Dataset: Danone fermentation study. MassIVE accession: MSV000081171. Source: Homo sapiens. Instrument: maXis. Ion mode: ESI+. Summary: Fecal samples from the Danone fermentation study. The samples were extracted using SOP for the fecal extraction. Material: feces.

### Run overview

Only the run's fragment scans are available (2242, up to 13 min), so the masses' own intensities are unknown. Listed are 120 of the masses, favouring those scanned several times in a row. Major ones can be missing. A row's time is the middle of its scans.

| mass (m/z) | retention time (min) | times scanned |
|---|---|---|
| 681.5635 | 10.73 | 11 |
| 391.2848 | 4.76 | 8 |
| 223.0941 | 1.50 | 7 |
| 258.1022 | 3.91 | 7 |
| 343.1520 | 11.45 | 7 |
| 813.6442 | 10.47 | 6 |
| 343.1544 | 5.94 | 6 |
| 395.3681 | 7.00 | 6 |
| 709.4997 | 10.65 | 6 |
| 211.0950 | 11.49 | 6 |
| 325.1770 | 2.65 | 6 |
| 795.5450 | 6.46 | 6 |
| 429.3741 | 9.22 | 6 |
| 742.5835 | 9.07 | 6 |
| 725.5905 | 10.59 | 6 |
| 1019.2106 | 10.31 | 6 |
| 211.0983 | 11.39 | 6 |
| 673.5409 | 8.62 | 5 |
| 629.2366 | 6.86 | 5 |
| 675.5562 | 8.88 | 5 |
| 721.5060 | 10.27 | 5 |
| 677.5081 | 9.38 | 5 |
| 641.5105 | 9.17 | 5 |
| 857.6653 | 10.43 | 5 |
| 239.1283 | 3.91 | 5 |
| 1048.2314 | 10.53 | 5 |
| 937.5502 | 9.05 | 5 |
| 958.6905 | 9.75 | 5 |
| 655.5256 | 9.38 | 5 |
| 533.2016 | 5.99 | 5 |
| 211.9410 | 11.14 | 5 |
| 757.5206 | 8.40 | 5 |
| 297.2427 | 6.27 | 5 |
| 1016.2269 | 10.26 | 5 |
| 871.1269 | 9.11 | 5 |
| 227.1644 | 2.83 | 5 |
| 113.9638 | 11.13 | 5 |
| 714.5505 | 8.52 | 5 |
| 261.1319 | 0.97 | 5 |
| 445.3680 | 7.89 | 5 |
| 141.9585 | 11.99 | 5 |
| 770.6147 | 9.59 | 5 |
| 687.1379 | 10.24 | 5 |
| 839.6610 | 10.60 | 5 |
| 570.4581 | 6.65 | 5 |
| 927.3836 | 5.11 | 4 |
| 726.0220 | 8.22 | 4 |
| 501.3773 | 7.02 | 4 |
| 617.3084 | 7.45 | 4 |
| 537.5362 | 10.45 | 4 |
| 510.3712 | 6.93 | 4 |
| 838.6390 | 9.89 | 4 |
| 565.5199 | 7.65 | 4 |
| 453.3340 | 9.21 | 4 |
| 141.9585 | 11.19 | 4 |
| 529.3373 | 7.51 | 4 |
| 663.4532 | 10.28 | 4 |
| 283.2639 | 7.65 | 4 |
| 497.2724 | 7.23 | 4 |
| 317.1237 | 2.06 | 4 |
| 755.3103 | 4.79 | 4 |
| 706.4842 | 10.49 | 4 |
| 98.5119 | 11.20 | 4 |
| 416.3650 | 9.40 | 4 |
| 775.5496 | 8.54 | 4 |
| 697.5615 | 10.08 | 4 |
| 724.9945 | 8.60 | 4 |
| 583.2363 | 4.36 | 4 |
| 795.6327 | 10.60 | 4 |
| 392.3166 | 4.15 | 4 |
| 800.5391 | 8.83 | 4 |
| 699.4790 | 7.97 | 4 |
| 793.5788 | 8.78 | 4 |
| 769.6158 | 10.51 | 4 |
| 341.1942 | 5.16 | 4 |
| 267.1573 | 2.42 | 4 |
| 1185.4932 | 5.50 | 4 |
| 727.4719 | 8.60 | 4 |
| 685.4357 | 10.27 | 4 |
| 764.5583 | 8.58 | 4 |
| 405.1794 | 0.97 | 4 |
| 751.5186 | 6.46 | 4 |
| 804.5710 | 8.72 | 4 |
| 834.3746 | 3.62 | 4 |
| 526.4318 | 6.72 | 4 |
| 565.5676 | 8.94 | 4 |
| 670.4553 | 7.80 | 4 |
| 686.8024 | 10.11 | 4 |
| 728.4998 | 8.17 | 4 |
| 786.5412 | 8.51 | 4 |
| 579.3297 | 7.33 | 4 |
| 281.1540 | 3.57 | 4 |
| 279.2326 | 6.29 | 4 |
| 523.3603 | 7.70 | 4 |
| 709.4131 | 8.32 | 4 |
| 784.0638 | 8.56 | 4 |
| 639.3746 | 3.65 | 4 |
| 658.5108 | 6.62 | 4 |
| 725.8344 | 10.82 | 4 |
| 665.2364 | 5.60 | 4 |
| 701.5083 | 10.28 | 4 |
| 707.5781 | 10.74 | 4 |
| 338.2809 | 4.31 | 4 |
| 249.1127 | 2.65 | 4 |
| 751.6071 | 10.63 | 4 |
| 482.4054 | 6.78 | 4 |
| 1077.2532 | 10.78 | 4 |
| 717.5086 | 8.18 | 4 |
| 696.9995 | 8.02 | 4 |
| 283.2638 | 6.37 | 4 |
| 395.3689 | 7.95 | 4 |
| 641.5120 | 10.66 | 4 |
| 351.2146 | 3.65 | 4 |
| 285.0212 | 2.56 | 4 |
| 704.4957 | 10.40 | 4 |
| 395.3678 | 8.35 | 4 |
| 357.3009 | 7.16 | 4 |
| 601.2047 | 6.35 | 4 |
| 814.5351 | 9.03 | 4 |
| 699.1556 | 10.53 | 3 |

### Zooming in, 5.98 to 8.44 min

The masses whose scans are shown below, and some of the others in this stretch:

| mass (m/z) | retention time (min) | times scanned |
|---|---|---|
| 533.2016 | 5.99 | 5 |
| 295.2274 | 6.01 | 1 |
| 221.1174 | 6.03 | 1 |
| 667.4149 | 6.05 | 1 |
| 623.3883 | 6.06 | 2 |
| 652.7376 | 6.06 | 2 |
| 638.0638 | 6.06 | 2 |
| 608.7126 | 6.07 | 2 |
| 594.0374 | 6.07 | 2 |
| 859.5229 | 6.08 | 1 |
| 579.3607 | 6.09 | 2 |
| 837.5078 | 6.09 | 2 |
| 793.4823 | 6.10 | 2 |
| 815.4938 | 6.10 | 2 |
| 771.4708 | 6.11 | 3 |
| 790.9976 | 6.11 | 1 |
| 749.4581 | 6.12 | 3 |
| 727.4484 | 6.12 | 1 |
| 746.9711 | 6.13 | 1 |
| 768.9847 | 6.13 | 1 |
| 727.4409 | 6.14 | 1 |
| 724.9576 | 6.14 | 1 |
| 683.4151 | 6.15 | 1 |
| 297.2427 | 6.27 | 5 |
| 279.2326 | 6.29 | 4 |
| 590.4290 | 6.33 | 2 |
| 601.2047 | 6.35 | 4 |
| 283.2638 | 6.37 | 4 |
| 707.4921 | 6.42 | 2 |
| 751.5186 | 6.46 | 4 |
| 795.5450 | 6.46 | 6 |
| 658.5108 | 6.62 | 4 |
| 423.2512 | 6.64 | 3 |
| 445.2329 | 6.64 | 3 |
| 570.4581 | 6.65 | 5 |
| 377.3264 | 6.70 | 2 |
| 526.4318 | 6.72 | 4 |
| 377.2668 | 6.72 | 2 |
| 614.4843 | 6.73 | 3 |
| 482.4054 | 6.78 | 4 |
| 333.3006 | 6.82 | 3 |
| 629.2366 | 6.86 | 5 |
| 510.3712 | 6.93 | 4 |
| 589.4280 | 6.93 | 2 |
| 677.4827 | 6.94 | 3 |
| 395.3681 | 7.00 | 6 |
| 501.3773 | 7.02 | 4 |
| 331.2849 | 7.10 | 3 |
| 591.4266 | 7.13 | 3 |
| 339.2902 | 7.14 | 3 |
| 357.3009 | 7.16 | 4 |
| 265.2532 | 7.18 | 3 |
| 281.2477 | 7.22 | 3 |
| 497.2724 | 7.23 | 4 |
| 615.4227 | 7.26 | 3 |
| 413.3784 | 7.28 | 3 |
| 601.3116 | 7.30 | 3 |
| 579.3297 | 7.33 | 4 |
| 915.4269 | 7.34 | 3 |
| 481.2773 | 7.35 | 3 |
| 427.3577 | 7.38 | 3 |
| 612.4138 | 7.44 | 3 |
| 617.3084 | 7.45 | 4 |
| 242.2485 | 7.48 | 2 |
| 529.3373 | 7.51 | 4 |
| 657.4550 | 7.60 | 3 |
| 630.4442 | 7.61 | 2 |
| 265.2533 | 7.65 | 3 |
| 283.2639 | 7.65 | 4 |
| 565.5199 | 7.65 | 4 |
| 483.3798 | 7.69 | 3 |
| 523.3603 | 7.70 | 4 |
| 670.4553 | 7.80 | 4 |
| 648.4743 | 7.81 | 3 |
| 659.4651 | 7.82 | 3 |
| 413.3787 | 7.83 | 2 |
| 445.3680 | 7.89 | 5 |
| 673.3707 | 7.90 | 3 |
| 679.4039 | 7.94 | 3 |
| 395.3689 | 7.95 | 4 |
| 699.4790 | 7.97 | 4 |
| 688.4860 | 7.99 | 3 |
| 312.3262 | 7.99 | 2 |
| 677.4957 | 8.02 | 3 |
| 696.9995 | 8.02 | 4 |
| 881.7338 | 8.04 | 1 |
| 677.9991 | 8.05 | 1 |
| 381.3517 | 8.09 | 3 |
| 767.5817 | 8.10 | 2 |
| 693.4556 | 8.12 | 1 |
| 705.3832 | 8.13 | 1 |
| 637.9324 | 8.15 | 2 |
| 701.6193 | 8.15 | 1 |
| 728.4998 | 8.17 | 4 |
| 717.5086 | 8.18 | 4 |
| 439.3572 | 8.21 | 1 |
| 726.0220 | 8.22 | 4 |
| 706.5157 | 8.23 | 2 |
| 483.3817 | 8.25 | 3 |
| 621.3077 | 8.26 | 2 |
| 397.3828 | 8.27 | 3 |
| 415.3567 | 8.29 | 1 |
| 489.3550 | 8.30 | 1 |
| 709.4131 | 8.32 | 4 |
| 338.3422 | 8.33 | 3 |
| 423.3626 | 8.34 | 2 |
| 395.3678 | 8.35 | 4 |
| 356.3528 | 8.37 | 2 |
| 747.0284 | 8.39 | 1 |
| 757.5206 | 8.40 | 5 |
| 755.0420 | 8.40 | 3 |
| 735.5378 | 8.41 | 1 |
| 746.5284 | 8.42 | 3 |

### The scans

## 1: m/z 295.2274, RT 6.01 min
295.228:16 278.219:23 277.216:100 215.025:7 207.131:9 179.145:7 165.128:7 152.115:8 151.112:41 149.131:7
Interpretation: Composition C18H31O3+; not identified further. A better scan would help confirm this. (p = 0.97).
Annotated peaks:
- 151.112 = C10H15O+ loss of C8H16O2
- 165.128 = C11H17O+ loss of C7H14O2
- 277.216 = C18H29O2+ loss of H2O
- 295.228 = precursor

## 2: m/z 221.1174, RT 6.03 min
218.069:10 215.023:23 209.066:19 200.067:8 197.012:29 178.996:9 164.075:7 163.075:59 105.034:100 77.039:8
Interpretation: Likely formula C13H16O3 ([M+H]+, ion C13H17O3+). (p = 0.85). Likely class: Benzene and substituted derivatives.
Annotated peaks:
- 77.039 = C6H5+ loss of C7H12O3
- 105.034 = C7H5O+ loss of C6H12O2
- 163.075 = C10H11O2+ loss of C3H6O

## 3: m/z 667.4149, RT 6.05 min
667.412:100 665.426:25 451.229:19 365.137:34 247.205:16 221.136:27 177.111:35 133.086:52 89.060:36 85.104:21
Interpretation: Fragments with one fitting formula: 89.060 C4H9O2+. Formula: undetermined. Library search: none.

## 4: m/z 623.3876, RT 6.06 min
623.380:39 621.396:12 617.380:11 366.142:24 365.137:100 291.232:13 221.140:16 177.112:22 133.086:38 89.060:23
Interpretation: Fragments with one fitting formula: 89.060 C4H9O2+. Formula: undetermined. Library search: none.

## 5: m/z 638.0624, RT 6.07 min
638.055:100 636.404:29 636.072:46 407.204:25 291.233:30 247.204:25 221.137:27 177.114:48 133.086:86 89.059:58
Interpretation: Fragments with one fitting formula: 133.086 C6H13O3+, 89.059 C4H9O2+. Formula: undetermined. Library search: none.

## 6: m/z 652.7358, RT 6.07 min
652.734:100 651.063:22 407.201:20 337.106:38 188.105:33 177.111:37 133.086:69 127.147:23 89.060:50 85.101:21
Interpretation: Fragments with one fitting formula: 89.060 C4H9O2+, 85.101 C6H13+. Formula: undetermined. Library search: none.

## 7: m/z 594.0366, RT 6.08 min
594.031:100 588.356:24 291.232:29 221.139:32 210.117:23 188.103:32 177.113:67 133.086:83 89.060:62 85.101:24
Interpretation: Fragments with one fitting formula: 133.086 C6H13O3+, 89.060 C4H9O2+, 85.101 C6H13+. Formula: undetermined. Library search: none.

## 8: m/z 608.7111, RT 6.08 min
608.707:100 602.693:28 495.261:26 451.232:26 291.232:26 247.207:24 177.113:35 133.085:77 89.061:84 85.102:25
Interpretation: Fragments with one fitting formula: 89.061 C4H9O2+, 85.102 C6H13+. Formula: undetermined. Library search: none.

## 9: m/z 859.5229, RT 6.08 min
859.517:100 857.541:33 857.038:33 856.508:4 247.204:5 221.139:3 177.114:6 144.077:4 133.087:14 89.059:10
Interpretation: Fragments with one fitting formula: 133.087 C6H13O3+, 89.059 C4H9O2+. Formula: undetermined. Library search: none.

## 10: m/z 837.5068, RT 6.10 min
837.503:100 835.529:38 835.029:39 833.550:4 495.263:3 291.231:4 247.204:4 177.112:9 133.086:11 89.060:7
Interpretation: Fragments with one fitting formula: 89.060 C4H9O2+. Formula: undetermined. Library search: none.

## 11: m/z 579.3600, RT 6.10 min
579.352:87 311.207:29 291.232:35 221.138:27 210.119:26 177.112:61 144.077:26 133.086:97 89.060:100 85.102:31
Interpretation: Fragments with one fitting formula: 89.060 C4H9O2+, 85.102 C6H13+. Formula: undetermined. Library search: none.

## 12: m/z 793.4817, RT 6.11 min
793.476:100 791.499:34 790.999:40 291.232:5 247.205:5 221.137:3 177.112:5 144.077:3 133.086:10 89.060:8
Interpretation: Fragments with one fitting formula: 133.086 C6H13O3+, 89.060 C4H9O2+. Formula: undetermined. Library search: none.

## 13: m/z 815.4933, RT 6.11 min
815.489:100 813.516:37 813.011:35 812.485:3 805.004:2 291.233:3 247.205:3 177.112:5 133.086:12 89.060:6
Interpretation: Fragments with one fitting formula: 89.060 C4H9O2+. Formula: undetermined. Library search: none.

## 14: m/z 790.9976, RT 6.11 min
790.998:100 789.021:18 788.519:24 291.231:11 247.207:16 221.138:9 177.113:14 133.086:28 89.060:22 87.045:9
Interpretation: Fragments with one fitting formula: 89.060 C4H9O2+, 87.045 C4H7O2+. Formula: undetermined. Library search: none.

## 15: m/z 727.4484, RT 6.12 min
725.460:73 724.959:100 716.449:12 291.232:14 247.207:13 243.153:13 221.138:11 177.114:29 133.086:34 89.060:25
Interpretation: Fragments with one fitting formula: 133.086 C6H13O3+, 89.060 C4H9O2+. Formula: undetermined. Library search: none.

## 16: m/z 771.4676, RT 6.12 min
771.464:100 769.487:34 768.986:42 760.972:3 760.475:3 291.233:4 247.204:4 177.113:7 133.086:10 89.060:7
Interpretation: Fragments with one fitting formula: 133.086 C6H13O3+, 89.060 C4H9O2+. Formula: undetermined. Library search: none.

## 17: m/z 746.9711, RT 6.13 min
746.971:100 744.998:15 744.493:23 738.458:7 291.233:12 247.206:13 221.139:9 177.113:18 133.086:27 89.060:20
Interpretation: Fragments with one fitting formula: 89.060 C4H9O2+. Formula: undetermined. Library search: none.

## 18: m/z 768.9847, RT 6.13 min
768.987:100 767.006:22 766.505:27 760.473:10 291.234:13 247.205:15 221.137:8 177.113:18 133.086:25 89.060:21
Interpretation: Fragments with one fitting formula: 89.060 C4H9O2+. Formula: undetermined. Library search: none.

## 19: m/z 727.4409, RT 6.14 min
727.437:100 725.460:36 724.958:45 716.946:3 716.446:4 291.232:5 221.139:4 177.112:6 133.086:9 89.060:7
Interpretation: Fragments with one fitting formula: 133.086 C6H13O3+, 89.060 C4H9O2+. Formula: undetermined. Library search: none.

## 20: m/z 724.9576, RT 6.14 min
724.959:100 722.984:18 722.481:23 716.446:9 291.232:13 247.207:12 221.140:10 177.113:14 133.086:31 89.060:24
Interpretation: Fragments with one fitting formula: 133.086 C6H13O3+, 89.060 C4H9O2+. Formula: undetermined. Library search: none.

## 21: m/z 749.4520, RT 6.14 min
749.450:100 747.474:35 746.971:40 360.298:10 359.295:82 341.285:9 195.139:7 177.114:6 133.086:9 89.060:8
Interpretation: Fragments with one fitting formula: 89.060 C4H9O2+. Formula: undetermined. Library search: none.

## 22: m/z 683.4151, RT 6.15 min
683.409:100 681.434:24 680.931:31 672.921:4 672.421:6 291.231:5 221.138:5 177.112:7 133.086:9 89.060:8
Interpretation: Fragments with one fitting formula: 133.086 C6H13O3+, 89.060 C4H9O2+. Formula: undetermined. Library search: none.

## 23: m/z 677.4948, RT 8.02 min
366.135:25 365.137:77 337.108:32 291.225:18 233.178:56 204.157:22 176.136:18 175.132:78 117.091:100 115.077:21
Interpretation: Tentative composition C40H69O8+. A better scan would help confirm this.

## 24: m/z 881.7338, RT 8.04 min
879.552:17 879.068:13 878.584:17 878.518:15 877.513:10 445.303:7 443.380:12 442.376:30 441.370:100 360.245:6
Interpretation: Tentative composition C60H97O4+. A better scan would help confirm this.

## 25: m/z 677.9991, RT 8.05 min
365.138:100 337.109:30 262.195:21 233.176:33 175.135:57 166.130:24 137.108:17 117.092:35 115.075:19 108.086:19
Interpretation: Fragments with one fitting formula: 117.092 C6H13O2+. Formula: undetermined. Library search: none.

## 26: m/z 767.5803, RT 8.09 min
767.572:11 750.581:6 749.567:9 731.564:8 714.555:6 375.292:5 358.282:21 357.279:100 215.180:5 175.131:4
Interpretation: [M+H]+ of C48H78O7; a weak lead is CC(CCC(=O)OC(=O)CCC(C)C1CCC2C3C(O)CC4CC(O)CCC4(C)C3CCC12C)C1CCC2C3C(O)CC4CC(O)CCC4(C)C3CCC12C or something close to it. (p = 0.69). Likely class: Steroids and steroid derivatives. A better scan would help confirm this.
Annotated peaks:
- 215.180 = C16H23+
- 357.279 = C24H37O2+
- 375.292 = C24H39O3+
- 731.564 = C48H75O5+ loss of 2 H2O

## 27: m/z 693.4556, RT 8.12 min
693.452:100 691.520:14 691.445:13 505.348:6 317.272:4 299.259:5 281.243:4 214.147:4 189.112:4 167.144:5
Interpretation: Composition C37H66NaO10+; not identified further. A better scan would help confirm this.

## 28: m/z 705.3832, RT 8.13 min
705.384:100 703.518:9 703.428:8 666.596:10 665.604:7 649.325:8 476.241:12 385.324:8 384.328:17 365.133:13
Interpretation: Tentative composition C36H58NaO12+. A better scan would help confirm this.

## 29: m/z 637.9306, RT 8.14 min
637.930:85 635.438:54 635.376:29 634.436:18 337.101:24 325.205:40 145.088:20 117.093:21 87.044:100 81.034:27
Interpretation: Fragments with one fitting formula: 87.044 C4H7O2+, 81.034 C5H5O+. Formula: undetermined. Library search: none.

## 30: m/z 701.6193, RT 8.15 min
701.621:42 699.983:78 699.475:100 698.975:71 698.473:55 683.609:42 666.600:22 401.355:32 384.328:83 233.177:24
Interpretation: Tentative composition C44H81N2O4+.

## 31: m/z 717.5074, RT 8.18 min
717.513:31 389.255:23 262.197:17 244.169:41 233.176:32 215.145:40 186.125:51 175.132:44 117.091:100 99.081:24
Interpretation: Fragments with one fitting formula: 99.081 C6H11O+. Formula: undetermined. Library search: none.

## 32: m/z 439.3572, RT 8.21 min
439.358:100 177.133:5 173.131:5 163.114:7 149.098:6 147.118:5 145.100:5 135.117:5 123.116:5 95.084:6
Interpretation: Tentative composition C30H47O2+.

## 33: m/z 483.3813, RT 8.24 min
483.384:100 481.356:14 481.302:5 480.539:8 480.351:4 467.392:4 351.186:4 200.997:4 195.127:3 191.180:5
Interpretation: Tentative composition C32H51O3+. A better scan would help confirm this.

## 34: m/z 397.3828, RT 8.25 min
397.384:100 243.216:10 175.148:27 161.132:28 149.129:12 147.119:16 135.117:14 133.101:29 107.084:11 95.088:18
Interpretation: Composition C29H49+; not identified further.

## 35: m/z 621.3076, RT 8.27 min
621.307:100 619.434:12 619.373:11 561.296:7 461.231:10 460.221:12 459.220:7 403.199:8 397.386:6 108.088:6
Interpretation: Tentative composition C37H41N4O5+. A better scan would help confirm this.

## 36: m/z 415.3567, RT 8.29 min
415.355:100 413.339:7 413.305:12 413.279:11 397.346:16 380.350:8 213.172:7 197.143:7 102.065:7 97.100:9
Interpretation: Tentative composition C28H47O2+.

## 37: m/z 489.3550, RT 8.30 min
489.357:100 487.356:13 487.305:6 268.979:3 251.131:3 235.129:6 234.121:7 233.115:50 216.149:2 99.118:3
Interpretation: Tentative composition C30H49O5+. A better scan would help confirm this.

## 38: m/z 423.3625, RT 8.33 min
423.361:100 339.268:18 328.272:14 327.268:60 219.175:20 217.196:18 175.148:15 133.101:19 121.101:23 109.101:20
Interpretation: Likely formula C30H46O ([M+H]+, ion C30H47O+). (p = 0.83).
Annotated peaks:
- 109.101 = C8H13+
- 121.101 = C9H13+
- 133.101 = C10H13+
- 175.148 = C13H19+
- 217.196 = C16H25+
- 219.175 = C15H23O+
- 327.268 = C23H35O+ loss of C7H12
- 339.268 = C24H35O+ loss of C6H12
- 423.361 = precursor

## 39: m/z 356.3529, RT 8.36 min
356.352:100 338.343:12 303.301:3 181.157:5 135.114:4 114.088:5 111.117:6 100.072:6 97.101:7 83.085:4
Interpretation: Composition C22H46NO2+; not identified further.

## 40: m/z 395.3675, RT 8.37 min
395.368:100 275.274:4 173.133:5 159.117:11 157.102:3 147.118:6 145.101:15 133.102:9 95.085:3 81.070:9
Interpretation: Tentative composition C29H47+. (p = 0.88). Likely class: Steroids and steroid derivatives.
Chance of each structure:
- Ikshusterol, CCC(CCC(C)C1CCC2C3C(O)C=C4CC(O)CCC4(C)C3CCC12C)C(C)C as [M+H-2H2O]+, p=0.19
- Stigmast-4-ene-3,6-diol, CCC(CCC(C)C1CCC2C3CC(O)C4=CC(O)CCC4(C)C3CCC12C)C(C)C as [M+H-2H2O]+, p=0.04
- CCC(CCC(C)C1CCC2C3C=CC4=CC=CCC4(C)C3CCC12C)C(C)C as [M+H]+, p=0.04
- not listed, p=0.73
Annotated peaks:
- 81.070 = C6H9+
- 95.085 = C7H11+
- 133.102 = C10H13+
- 145.101 = C11H13+
- 147.118 = C11H15+
- 157.102 = C12H13+
- 159.117 = C12H15+
- 173.133 = C13H17+
- 275.274 = C20H35+ loss of C9H12
- 395.368 = precursor

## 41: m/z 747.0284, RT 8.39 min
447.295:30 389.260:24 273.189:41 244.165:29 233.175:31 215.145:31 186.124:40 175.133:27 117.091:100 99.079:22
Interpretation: Formula: undetermined. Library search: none.

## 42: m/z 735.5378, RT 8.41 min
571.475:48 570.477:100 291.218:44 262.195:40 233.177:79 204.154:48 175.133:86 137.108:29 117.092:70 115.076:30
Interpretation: Fragments with one fitting formula: 137.108 C8H13N2+, 115.076 C6H11O2+. Formula: undetermined. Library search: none.

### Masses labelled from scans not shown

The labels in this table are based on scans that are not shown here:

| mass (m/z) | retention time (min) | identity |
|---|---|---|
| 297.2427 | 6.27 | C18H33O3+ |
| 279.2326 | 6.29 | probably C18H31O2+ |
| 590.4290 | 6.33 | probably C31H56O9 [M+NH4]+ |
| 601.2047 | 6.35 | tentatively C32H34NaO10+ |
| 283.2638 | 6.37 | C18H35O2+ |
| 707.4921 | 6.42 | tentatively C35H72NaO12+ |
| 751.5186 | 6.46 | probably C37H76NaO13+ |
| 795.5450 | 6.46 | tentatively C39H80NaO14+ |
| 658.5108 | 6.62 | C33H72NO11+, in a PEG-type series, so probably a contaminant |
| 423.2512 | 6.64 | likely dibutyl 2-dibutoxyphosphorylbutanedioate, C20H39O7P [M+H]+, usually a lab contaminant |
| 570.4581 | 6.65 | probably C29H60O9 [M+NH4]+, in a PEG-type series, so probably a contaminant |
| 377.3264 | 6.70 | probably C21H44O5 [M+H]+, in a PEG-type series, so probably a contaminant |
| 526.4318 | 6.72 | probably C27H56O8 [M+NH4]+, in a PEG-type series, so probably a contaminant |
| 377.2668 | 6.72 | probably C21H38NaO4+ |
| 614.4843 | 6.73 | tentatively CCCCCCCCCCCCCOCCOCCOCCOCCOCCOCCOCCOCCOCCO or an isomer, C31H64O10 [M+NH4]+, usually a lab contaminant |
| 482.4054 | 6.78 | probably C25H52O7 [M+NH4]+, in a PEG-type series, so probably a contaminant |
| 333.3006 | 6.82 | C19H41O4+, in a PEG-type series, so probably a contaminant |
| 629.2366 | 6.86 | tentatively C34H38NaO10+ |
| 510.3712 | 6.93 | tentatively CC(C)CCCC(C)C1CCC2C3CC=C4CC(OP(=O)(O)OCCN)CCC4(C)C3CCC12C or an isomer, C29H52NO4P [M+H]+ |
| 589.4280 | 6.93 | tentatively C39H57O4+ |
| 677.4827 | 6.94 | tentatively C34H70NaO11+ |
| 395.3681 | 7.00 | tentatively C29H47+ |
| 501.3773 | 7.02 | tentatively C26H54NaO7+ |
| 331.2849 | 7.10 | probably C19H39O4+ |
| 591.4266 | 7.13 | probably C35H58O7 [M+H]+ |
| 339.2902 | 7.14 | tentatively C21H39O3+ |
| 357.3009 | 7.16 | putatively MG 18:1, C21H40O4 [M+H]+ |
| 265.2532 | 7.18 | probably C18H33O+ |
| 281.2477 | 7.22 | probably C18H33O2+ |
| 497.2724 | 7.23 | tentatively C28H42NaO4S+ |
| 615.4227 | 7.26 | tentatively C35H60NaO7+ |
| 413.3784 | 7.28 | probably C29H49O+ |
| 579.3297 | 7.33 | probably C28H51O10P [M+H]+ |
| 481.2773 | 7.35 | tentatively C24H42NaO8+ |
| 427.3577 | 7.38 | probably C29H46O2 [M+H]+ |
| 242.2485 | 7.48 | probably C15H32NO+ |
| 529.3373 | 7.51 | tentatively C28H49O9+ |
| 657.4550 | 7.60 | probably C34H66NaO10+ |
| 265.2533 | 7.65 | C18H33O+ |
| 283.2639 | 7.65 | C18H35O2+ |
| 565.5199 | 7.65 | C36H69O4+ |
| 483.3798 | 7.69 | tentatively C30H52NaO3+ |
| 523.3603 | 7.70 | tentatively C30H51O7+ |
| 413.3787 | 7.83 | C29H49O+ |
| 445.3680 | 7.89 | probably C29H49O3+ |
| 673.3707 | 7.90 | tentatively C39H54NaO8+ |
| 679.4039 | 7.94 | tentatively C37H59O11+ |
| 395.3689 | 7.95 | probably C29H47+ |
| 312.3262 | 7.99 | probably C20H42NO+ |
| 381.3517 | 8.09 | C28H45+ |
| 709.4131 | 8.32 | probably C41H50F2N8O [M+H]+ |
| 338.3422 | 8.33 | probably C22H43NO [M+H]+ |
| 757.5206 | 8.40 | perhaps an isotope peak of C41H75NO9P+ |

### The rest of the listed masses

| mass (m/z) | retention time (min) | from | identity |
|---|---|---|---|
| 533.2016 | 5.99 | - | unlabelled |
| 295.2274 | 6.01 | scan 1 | probably C18H31O3+ |
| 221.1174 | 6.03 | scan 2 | probably C13H16O3 [M+H]+ |
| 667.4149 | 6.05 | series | probably a PEG-type polymer or detergent, one of a series with steps of C2H4O |
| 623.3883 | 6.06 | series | probably a PEG-type polymer or detergent, one of a series with steps of C2H4O |
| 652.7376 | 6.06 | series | probably a PEG-type polymer or detergent, one of a series with steps of C2H4O |
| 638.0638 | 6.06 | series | probably a PEG-type polymer or detergent, one of a series with steps of C2H4O |
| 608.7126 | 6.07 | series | probably a PEG-type polymer or detergent, one of a series with steps of C2H4O |
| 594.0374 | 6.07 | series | probably a PEG-type polymer or detergent, one of a series with steps of C2H4O |
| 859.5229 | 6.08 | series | probably a PEG-type polymer or detergent, one of a series with steps of C2H4O |
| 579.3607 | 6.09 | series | probably a PEG-type polymer or detergent, one of a series with steps of C2H4O |
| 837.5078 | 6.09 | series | probably a PEG-type polymer or detergent, one of a series with steps of C2H4O |
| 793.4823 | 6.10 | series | probably a PEG-type polymer or detergent, one of a series with steps of C2H4O |
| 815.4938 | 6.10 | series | probably a PEG-type polymer or detergent, one of a series with steps of C2H4O |
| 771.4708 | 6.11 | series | probably a PEG-type polymer or detergent, one of a series with steps of C2H4O |
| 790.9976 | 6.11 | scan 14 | unlabelled |
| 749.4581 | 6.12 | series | probably a PEG-type polymer or detergent, one of a series with steps of C2H4O |
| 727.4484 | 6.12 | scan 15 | unlabelled |
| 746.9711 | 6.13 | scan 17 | unlabelled |
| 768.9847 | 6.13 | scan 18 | unlabelled |
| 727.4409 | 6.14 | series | probably a PEG-type polymer or detergent, one of a series with steps of C2H4O |
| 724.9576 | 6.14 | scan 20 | unlabelled |
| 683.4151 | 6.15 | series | probably a PEG-type polymer or detergent, one of a series with steps of C2H4O |
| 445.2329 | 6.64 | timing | probably [M+Na]+ of the molecule that gives 423.2512 (likely dibutyl 2-dibutoxyphosphorylbutanedioate), usually a lab contaminant |
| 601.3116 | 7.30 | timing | probably [M+Na]+ of the molecule that gives 579.3297 (C28H51O10P) |
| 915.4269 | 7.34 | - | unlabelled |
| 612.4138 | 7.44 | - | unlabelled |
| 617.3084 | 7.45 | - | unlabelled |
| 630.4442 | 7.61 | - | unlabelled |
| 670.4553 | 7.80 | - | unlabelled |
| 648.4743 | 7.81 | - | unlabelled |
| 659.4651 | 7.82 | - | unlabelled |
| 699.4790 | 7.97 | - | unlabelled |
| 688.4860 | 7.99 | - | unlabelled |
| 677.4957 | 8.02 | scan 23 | tentatively C40H69O8+ |
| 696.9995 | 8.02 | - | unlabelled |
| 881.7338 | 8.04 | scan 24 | tentatively C60H97O4+ |
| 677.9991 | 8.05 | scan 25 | unlabelled |
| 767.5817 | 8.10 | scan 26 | tentatively CC(CCC(=O)OC(=O)CCC(C)C1CCC2C3C(O)CC4CC(O)CCC4(C)C3CCC12C)C1CCC2C3C(O)CC4CC(O)CCC4(C)C3CCC12C or an isomer, C48H78O7 [M+H]+ |
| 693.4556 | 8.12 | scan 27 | probably C37H66NaO10+ |
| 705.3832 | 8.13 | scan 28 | tentatively C36H58NaO12+ |
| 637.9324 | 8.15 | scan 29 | unlabelled |
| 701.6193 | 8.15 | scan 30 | tentatively C44H81N2O4+ |
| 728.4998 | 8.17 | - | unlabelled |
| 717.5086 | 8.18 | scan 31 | unlabelled |
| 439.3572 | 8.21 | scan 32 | tentatively C30H47O2+ |
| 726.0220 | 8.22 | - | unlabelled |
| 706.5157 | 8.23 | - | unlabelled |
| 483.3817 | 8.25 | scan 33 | tentatively C32H51O3+ |
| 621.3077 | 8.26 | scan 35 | tentatively C37H41N4O5+ |
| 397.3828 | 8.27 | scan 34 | probably C29H49+ |
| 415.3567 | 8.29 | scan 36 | tentatively C28H47O2+ |
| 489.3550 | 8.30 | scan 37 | tentatively C30H49O5+ |
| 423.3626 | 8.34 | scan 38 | probably C30H46O [M+H]+ |
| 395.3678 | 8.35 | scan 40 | tentatively C29H47+ |
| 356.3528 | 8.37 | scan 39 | probably C22H46NO2+ |
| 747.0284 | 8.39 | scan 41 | unlabelled |
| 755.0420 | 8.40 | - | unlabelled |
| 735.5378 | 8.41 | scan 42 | unlabelled |
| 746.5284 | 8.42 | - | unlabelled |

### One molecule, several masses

- At 6.64 min, 2 masses probably come from one molecule, likely dibutyl 2-dibutoxyphosphorylbutanedioate (C20H39O7P), usually a lab contaminant: 423.2512 [M+H]+ and 445.2329 [M+Na]+.
- At 7.33 min, 2 masses probably come from one molecule, C28H51O10P: 579.3297 [M+H]+ and 601.3116 [M+Na]+.